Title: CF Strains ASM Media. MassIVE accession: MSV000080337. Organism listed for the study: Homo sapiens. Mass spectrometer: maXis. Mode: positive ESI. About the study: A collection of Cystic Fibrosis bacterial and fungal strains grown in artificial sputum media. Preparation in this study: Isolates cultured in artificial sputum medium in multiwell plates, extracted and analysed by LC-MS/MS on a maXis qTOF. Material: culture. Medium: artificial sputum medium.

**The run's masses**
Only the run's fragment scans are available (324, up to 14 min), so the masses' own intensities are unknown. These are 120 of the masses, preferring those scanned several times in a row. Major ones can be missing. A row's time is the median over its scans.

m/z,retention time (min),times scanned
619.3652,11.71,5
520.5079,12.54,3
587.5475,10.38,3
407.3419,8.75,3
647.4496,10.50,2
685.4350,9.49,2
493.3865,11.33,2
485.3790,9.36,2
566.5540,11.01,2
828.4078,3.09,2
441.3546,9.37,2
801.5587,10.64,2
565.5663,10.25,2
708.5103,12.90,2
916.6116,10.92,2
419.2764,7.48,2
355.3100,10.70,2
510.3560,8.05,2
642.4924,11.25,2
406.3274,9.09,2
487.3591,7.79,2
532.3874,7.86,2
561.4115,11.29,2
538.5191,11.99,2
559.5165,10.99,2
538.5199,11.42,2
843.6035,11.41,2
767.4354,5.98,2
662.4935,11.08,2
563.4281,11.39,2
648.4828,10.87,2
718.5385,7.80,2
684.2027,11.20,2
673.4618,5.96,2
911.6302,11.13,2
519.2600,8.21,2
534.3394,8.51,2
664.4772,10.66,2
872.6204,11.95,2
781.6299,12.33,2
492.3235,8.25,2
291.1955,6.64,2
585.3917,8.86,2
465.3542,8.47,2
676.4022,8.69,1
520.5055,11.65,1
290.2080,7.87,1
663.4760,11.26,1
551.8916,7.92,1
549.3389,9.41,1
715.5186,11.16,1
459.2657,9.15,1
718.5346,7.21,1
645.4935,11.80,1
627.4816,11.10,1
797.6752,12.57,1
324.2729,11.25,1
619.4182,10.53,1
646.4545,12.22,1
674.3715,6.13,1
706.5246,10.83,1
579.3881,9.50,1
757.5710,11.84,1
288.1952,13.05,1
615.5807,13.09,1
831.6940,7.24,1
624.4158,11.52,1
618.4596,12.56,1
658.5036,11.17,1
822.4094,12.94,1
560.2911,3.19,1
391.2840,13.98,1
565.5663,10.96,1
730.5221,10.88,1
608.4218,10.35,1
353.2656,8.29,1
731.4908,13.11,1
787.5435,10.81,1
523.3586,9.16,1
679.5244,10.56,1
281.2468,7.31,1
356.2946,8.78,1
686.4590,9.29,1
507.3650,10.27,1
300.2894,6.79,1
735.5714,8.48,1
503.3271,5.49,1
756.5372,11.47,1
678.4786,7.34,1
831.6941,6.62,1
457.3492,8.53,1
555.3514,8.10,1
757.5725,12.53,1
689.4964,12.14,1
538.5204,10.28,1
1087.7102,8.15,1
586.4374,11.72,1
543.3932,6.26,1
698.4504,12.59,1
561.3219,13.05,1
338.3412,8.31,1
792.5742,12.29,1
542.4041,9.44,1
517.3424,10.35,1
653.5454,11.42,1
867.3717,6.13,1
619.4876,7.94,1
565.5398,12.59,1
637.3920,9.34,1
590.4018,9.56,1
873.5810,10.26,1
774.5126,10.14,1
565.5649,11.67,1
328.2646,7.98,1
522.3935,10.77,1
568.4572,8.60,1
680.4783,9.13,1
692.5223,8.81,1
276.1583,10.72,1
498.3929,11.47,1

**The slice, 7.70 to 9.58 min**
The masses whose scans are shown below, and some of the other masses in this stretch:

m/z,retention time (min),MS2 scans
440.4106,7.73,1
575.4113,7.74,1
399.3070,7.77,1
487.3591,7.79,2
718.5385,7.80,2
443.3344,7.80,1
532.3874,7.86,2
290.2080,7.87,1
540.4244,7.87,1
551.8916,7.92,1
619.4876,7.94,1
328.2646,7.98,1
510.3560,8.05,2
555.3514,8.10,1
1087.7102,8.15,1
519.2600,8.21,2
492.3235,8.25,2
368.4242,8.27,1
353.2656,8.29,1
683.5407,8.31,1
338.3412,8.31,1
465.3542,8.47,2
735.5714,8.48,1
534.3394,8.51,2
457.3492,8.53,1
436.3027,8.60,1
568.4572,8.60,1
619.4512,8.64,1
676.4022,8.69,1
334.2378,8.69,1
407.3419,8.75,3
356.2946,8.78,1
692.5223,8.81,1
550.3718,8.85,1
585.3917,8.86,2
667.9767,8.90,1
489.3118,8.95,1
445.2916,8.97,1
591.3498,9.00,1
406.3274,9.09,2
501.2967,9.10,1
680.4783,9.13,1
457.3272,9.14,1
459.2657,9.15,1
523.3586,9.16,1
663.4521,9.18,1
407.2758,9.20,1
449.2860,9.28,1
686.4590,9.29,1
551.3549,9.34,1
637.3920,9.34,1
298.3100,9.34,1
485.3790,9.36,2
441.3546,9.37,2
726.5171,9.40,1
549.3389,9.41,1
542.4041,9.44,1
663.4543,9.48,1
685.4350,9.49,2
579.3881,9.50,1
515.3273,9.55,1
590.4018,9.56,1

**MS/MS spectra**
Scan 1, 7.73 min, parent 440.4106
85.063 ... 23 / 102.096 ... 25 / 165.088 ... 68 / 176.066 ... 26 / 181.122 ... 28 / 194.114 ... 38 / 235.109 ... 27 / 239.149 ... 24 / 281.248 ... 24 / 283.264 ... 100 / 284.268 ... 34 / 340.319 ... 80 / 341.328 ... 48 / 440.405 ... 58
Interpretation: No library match. Formula: undetermined.

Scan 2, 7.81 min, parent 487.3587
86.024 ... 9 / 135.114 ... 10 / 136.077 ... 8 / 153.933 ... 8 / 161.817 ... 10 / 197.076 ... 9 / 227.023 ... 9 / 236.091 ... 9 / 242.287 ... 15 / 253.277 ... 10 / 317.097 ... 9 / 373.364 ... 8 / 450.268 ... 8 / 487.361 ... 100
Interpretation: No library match. Formula: undetermined. Fragments with one fitting formula: 136.077 C8H10NO+, 86.024 C3H4NO2+. Often a marker: 136.077 (tyrosine immonium); isomers are possible.

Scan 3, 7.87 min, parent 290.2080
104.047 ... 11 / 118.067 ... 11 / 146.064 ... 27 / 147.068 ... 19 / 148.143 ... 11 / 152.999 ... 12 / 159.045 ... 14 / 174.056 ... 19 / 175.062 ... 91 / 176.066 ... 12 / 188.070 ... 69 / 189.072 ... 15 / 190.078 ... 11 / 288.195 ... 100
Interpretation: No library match. Formula: undetermined.

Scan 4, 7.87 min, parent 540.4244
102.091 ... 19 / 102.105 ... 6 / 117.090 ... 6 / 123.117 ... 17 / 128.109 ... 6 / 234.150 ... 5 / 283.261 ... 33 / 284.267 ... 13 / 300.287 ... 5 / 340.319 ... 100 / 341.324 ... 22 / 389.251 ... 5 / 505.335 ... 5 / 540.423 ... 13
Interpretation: Peaks explained: 340.319 C21H42NO2+, 123.117 C9H15+, 102.091 C5H12NO+. Ion C31H58NO6+, likely [M+H]+ of C31H57NO6; structure open. Likely class: Fatty Acyls.
Candidates for C31H57NO6 [M+H]+, with the chance of each: CCCCCCCCCCCCCCCC(=O)OCCN1C(C)(C)CC(OC(=O)CCC(=O)O)CC1(C)C (in silico) 0.23; none of these 0.77

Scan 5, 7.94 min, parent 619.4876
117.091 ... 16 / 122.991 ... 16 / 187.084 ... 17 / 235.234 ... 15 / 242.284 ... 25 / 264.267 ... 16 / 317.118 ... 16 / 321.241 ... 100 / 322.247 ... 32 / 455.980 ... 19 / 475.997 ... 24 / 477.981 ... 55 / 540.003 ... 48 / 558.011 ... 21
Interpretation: Ion formula probably C36H68NaO6+. This scan alone may not settle the call. Much of the strong signal is not assigned to this ion.

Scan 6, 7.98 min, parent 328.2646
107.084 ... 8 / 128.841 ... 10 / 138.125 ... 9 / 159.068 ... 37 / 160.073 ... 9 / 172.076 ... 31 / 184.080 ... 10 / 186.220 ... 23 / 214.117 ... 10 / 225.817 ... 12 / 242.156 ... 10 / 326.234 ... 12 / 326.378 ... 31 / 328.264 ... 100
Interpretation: The ion is C22H34NO+. This scan alone may not settle the call.

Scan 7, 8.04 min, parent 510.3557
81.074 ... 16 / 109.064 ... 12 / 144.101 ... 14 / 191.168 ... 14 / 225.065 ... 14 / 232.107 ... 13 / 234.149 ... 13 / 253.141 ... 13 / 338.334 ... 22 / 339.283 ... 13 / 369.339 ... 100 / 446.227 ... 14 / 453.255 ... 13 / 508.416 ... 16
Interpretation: Fragment formulas: 369.339 C23H45O3+, 234.149 C14H20NO2+, 144.101 C7H14NO2+, 109.064 C7H9O+. Ion formula probably C25H53NO7P+.

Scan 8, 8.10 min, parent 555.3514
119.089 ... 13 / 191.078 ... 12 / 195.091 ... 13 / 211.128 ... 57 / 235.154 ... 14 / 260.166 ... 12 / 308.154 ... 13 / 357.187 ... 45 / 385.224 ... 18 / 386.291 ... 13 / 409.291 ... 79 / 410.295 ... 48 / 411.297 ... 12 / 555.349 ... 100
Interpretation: The ion is C28H52NaO9+. This scan alone may not settle the call.

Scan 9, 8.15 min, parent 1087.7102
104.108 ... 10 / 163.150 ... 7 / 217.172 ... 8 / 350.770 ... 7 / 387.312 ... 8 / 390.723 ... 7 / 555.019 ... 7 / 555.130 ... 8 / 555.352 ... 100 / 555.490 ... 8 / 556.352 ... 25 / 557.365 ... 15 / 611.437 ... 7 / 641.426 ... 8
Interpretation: Ion formula probably C56H104NaO18+. This scan alone may not settle the call. Much of the strong signal is not assigned to this ion.

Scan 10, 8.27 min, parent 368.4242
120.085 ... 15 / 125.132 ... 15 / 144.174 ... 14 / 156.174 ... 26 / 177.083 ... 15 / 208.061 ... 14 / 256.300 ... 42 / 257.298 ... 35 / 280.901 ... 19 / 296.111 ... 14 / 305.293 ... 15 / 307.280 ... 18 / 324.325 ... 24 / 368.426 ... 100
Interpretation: Peaks explained: 256.300 C17H38N+, 156.174 C10H22N+, 144.174 C9H22N+, 125.132 C9H17+. Ion C25H54N+, likely [M]+ of C25H54N; structure open. Much of the strong signal is not assigned to this ion.

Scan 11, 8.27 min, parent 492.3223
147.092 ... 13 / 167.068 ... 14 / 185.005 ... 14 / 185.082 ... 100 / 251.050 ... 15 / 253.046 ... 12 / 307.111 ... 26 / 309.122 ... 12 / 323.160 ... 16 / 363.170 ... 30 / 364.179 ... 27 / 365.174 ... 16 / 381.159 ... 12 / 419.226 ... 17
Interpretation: Ion formula probably C30H42N3O3+. This scan alone may not settle the call.

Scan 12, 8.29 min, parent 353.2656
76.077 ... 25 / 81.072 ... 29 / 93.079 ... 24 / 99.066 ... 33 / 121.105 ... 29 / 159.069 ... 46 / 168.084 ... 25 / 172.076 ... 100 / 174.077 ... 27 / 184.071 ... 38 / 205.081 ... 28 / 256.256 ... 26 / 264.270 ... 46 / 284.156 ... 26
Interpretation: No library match. Formula: undetermined. Fragments with one fitting formula: 99.066 C3H7N4+, 76.077 C3H10NO+.

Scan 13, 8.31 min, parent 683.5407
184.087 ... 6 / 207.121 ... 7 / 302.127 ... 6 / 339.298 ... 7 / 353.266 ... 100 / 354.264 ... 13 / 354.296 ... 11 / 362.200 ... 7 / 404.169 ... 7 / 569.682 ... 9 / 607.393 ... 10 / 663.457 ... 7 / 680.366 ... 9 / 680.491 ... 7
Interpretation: Ion formula probably C38H76NaO8+. This scan alone may not settle the call.

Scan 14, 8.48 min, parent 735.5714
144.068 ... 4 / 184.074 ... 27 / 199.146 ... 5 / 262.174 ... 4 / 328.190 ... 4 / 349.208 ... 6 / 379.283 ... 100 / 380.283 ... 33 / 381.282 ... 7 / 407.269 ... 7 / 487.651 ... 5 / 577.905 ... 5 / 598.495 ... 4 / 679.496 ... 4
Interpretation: Ion formula probably C42H80NaO8+. This scan alone may not settle the call.

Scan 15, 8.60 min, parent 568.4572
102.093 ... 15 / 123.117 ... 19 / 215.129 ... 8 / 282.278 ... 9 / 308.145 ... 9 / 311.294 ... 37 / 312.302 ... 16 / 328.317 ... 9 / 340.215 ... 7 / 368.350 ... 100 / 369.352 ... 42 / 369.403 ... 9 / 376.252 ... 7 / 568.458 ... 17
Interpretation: Ion formula probably C33H62NO6+. This scan alone may not settle the call.

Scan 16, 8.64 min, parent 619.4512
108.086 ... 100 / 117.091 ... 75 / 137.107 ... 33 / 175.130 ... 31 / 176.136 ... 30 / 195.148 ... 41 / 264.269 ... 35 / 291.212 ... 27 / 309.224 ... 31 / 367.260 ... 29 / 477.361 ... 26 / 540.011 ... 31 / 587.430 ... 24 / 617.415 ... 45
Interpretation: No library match. Formula: undetermined.

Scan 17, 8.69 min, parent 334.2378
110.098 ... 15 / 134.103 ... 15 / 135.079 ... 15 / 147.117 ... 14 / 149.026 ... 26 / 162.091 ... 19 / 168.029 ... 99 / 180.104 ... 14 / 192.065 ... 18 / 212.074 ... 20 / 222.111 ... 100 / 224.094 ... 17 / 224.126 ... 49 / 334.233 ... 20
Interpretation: Fragments: 224.126 C12H18NO3+, 222.111 C12H16NO3+, 192.065 C10H10NO3+, 162.091 C10H12NO+, 147.117 C11H15+, 135.079 C9H11O+. Ion formula probably C20H32NO3+.

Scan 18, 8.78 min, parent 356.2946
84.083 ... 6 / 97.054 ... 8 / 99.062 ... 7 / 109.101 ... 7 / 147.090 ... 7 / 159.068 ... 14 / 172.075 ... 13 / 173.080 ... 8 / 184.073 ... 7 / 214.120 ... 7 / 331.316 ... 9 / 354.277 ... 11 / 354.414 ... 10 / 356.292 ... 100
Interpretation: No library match. Formula candidates: C24H38NO+ 0.27. Fragments with one fitting formula: 109.101 C8H13+.

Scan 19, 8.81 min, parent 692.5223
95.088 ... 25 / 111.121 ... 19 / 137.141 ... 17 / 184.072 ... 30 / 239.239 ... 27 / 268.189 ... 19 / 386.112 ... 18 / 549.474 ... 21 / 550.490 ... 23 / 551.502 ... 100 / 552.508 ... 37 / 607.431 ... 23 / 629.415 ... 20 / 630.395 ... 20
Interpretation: Fragments: 551.502 C35H67O4+, 184.072 C5H15NO4P+. Ion formula probably C37H75NO8P+.

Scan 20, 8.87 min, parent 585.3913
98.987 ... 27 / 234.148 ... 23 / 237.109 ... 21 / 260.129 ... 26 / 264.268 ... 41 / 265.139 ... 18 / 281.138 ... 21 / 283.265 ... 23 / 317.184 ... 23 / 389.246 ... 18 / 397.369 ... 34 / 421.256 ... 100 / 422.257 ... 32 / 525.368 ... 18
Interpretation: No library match. Formula: undetermined. Precursor loses C2H4O2 to 525.368.

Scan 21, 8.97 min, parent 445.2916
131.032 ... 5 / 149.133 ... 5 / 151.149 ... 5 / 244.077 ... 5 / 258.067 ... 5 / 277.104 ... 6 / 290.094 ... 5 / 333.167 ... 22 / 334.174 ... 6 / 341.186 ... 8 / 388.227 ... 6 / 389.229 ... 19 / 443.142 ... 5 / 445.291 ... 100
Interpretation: Ion formula probably C25H42NaO5+. Another ion of the same compound would help confirm this.

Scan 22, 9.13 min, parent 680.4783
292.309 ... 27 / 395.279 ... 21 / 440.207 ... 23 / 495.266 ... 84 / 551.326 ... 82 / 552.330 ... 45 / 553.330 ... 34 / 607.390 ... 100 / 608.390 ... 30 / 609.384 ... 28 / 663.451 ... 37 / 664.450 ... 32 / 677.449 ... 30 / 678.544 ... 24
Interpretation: Assigned ions: 664.450 C41H63NO4P+, 663.451 C42H64O4P+, 608.390 C37H55NO4P+, 607.390 C38H56O4P+, 551.326 C34H48O4P+, 495.266 C30H40O4P+. Ion formula probably C42H67NO4P+.

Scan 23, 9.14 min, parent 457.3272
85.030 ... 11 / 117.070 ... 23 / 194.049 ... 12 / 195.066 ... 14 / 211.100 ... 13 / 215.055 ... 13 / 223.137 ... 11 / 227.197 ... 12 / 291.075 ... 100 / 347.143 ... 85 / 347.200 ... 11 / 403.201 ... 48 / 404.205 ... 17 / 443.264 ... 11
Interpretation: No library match. Formula: undetermined. Fragments with one fitting formula: 117.070 C9H9+.

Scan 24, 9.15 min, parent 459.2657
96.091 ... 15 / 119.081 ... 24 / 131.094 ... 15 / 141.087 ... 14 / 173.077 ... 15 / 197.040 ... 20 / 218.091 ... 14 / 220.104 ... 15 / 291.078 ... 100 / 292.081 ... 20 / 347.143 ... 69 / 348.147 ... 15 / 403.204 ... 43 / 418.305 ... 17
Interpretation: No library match. Formula: undetermined. Precursor loses C4H8 to 403.204. Fragments with one fitting formula: 119.081 C4H11N2O2+.

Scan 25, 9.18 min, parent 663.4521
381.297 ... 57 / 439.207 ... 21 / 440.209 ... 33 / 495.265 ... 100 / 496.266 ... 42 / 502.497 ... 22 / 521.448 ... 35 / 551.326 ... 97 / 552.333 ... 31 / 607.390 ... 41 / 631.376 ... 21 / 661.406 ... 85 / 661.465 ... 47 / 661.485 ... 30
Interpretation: Peaks explained: 607.390 C38H56O4P+, 551.326 C34H48O4P+, 495.265 C30H40O4P+. [M+H]+ of C42H63O4P; a weak lead is Tris(2,4-di-tert-butylphenyl)phosphate, CC(C)(C)c1ccc(OP(=O)(Oc2ccc(C(C)(C)C)cc2C(C)(C)C)Oc2ccc(C(C)(C)C)cc2C(C)(C)C)c(C(C)(C)C)c1 or something close to it.

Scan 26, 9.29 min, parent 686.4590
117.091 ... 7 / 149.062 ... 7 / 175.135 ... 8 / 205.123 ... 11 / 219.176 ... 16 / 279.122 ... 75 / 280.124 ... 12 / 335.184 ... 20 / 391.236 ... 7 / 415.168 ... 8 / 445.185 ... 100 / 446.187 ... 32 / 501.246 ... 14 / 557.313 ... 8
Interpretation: Assigned ions: 445.185 C24H29O8+, 335.184 C19H27O5+, 279.122 C15H19O5+, 219.176 C15H23O+. Ion C40H64NO8+, likely [M+NH4]+ of C40H60O8; structure open. Likely class: Benzene and substituted derivatives.
Candidates for C40H60O8 [M+NH4]+, with the chance of each: CC(COC=O)(COC(=O)CCc1cc(C(C)(C)C)c(O)c(C(C)(C)C)c1)COC(=O)CCc1cc(C(C)(C)C)c(O)c(C(C)(C)C)c1 0.08; CC(C)(C)c1cc(CCC(=O)OCC2(COC(=O)CCc3cc(C(C)(C)C)c(O)c(C(C)(C)C)c3)COCOC2)cc(C(C)(C)C)c1O (in silico) 0.04; none of these 0.88

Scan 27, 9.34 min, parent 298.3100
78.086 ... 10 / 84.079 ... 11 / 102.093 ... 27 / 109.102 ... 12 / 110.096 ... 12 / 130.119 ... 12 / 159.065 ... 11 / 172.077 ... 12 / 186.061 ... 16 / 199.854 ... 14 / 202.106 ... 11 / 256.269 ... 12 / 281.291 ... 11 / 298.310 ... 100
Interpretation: Peaks explained: 110.096 C7H12N+, 109.102 C8H13+. Ion C19H40NO+, likely [M+H]+ of C19H39NO; structure open.

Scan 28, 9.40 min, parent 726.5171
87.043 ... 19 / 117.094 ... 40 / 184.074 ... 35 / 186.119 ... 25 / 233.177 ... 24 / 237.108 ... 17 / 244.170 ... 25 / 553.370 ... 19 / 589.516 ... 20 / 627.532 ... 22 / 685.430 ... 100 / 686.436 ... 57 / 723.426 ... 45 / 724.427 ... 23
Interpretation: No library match. Formula: undetermined. Fragments with one fitting formula: 87.043 C4H7O2+.

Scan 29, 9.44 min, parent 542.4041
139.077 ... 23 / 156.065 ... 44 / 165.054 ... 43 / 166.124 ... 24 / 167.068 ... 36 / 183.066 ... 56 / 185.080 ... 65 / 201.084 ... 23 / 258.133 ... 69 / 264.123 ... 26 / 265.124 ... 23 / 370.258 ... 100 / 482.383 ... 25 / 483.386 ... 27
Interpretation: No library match. Formula: undetermined. Precursor loses C2H4O2 to 482.383. Fragments with one fitting formula: 166.124 C10H16NO+.

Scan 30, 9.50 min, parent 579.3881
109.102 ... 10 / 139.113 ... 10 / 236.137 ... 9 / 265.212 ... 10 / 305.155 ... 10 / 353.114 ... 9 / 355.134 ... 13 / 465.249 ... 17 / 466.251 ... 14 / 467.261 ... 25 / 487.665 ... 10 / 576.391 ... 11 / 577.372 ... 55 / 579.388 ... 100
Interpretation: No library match. Formula: undetermined. Fragments with one fitting formula: 139.113 C9H15O+, 109.102 C8H13+.

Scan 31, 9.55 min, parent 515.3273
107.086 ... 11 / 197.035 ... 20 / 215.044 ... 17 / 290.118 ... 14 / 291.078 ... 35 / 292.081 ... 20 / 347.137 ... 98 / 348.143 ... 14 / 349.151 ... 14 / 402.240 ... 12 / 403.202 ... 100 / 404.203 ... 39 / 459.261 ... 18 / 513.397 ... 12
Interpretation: Ion formula probably C31H48O4P+. This scan alone may not settle the call. Much of the strong signal is not assigned to this ion.

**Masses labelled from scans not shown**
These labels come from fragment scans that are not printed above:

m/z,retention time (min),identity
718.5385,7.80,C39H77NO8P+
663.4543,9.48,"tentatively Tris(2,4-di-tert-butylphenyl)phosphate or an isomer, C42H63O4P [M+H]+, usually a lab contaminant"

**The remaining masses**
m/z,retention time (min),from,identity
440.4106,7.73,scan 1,unassigned
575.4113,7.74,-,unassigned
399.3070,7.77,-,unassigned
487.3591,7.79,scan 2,unassigned
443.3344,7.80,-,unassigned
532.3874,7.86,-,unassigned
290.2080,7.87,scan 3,unassigned
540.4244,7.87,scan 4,probably C31H57NO6 [M+H]+
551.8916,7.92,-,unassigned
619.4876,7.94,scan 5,tentatively C36H68NaO6+ (the spectrum may be mixed)
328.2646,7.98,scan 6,probably C22H34NO+
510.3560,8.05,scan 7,tentatively C25H53NO7P+
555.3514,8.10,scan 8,probably C28H52NaO9+
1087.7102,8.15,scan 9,tentatively C56H104NaO18+ (the spectrum may be mixed)
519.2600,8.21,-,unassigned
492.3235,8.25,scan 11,tentatively C30H42N3O3+
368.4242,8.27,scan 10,probably C25H54N [M]+ (the spectrum may be mixed)
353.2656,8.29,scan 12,unassigned
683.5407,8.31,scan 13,tentatively C38H76NaO8+
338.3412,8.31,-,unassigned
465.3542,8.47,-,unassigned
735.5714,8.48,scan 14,tentatively C42H80NaO8+
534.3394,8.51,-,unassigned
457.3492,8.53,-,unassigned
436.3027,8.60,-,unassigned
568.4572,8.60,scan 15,tentatively C33H62NO6+
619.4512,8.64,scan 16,unassigned
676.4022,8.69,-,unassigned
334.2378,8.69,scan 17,tentatively C20H32NO3+
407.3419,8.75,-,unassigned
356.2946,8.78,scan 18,unassigned
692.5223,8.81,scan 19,tentatively C37H75NO8P+
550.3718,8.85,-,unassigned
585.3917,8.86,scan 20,unassigned
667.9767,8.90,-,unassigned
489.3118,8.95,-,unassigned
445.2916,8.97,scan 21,tentatively C25H42NaO5+
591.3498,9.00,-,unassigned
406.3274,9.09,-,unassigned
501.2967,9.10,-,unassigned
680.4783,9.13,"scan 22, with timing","probably [M+NH4]+ of the molecule that gives 663.4521 (tentatively Tris(2,4-di-tert-butylphenyl)phosphate or an isomer), usually a lab contaminant"
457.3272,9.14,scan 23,unassigned
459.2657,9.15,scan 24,unassigned
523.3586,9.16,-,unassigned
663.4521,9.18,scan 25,"tentatively Tris(2,4-di-tert-butylphenyl)phosphate or an isomer, C42H63O4P [M+H]+, usually a lab contaminant"
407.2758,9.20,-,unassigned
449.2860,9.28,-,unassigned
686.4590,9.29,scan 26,probably C40H60O8 [M+NH4]+
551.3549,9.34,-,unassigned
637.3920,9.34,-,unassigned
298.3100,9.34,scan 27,probably C19H39NO [M+H]+
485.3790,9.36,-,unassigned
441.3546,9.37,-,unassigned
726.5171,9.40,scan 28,unassigned
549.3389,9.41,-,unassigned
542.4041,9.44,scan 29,unassigned
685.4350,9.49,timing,"probably [M+Na]+ of the molecule that gives 663.4543 (tentatively Tris(2,4-di-tert-butylphenyl)phosphate or an isomer), usually a lab contaminant"
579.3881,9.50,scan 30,unassigned
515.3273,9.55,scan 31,tentatively C31H48O4P+ (the spectrum may be mixed)
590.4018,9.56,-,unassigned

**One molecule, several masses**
- At 9.18 min, 2 masses probably come from one molecule, tentatively Tris(2,4-di-tert-butylphenyl)phosphate or an isomer (C42H63O4P), usually a lab contaminant: 663.4521 [M+H]+ and 680.4783 [M+NH4]+.
- At 9.48 min, 2 masses probably come from one molecule, tentatively Tris(2,4-di-tert-butylphenyl)phosphate or an isomer (C42H63O4P), usually a lab contaminant: 663.4543 [M+H]+ and 685.4350 [M+Na]+.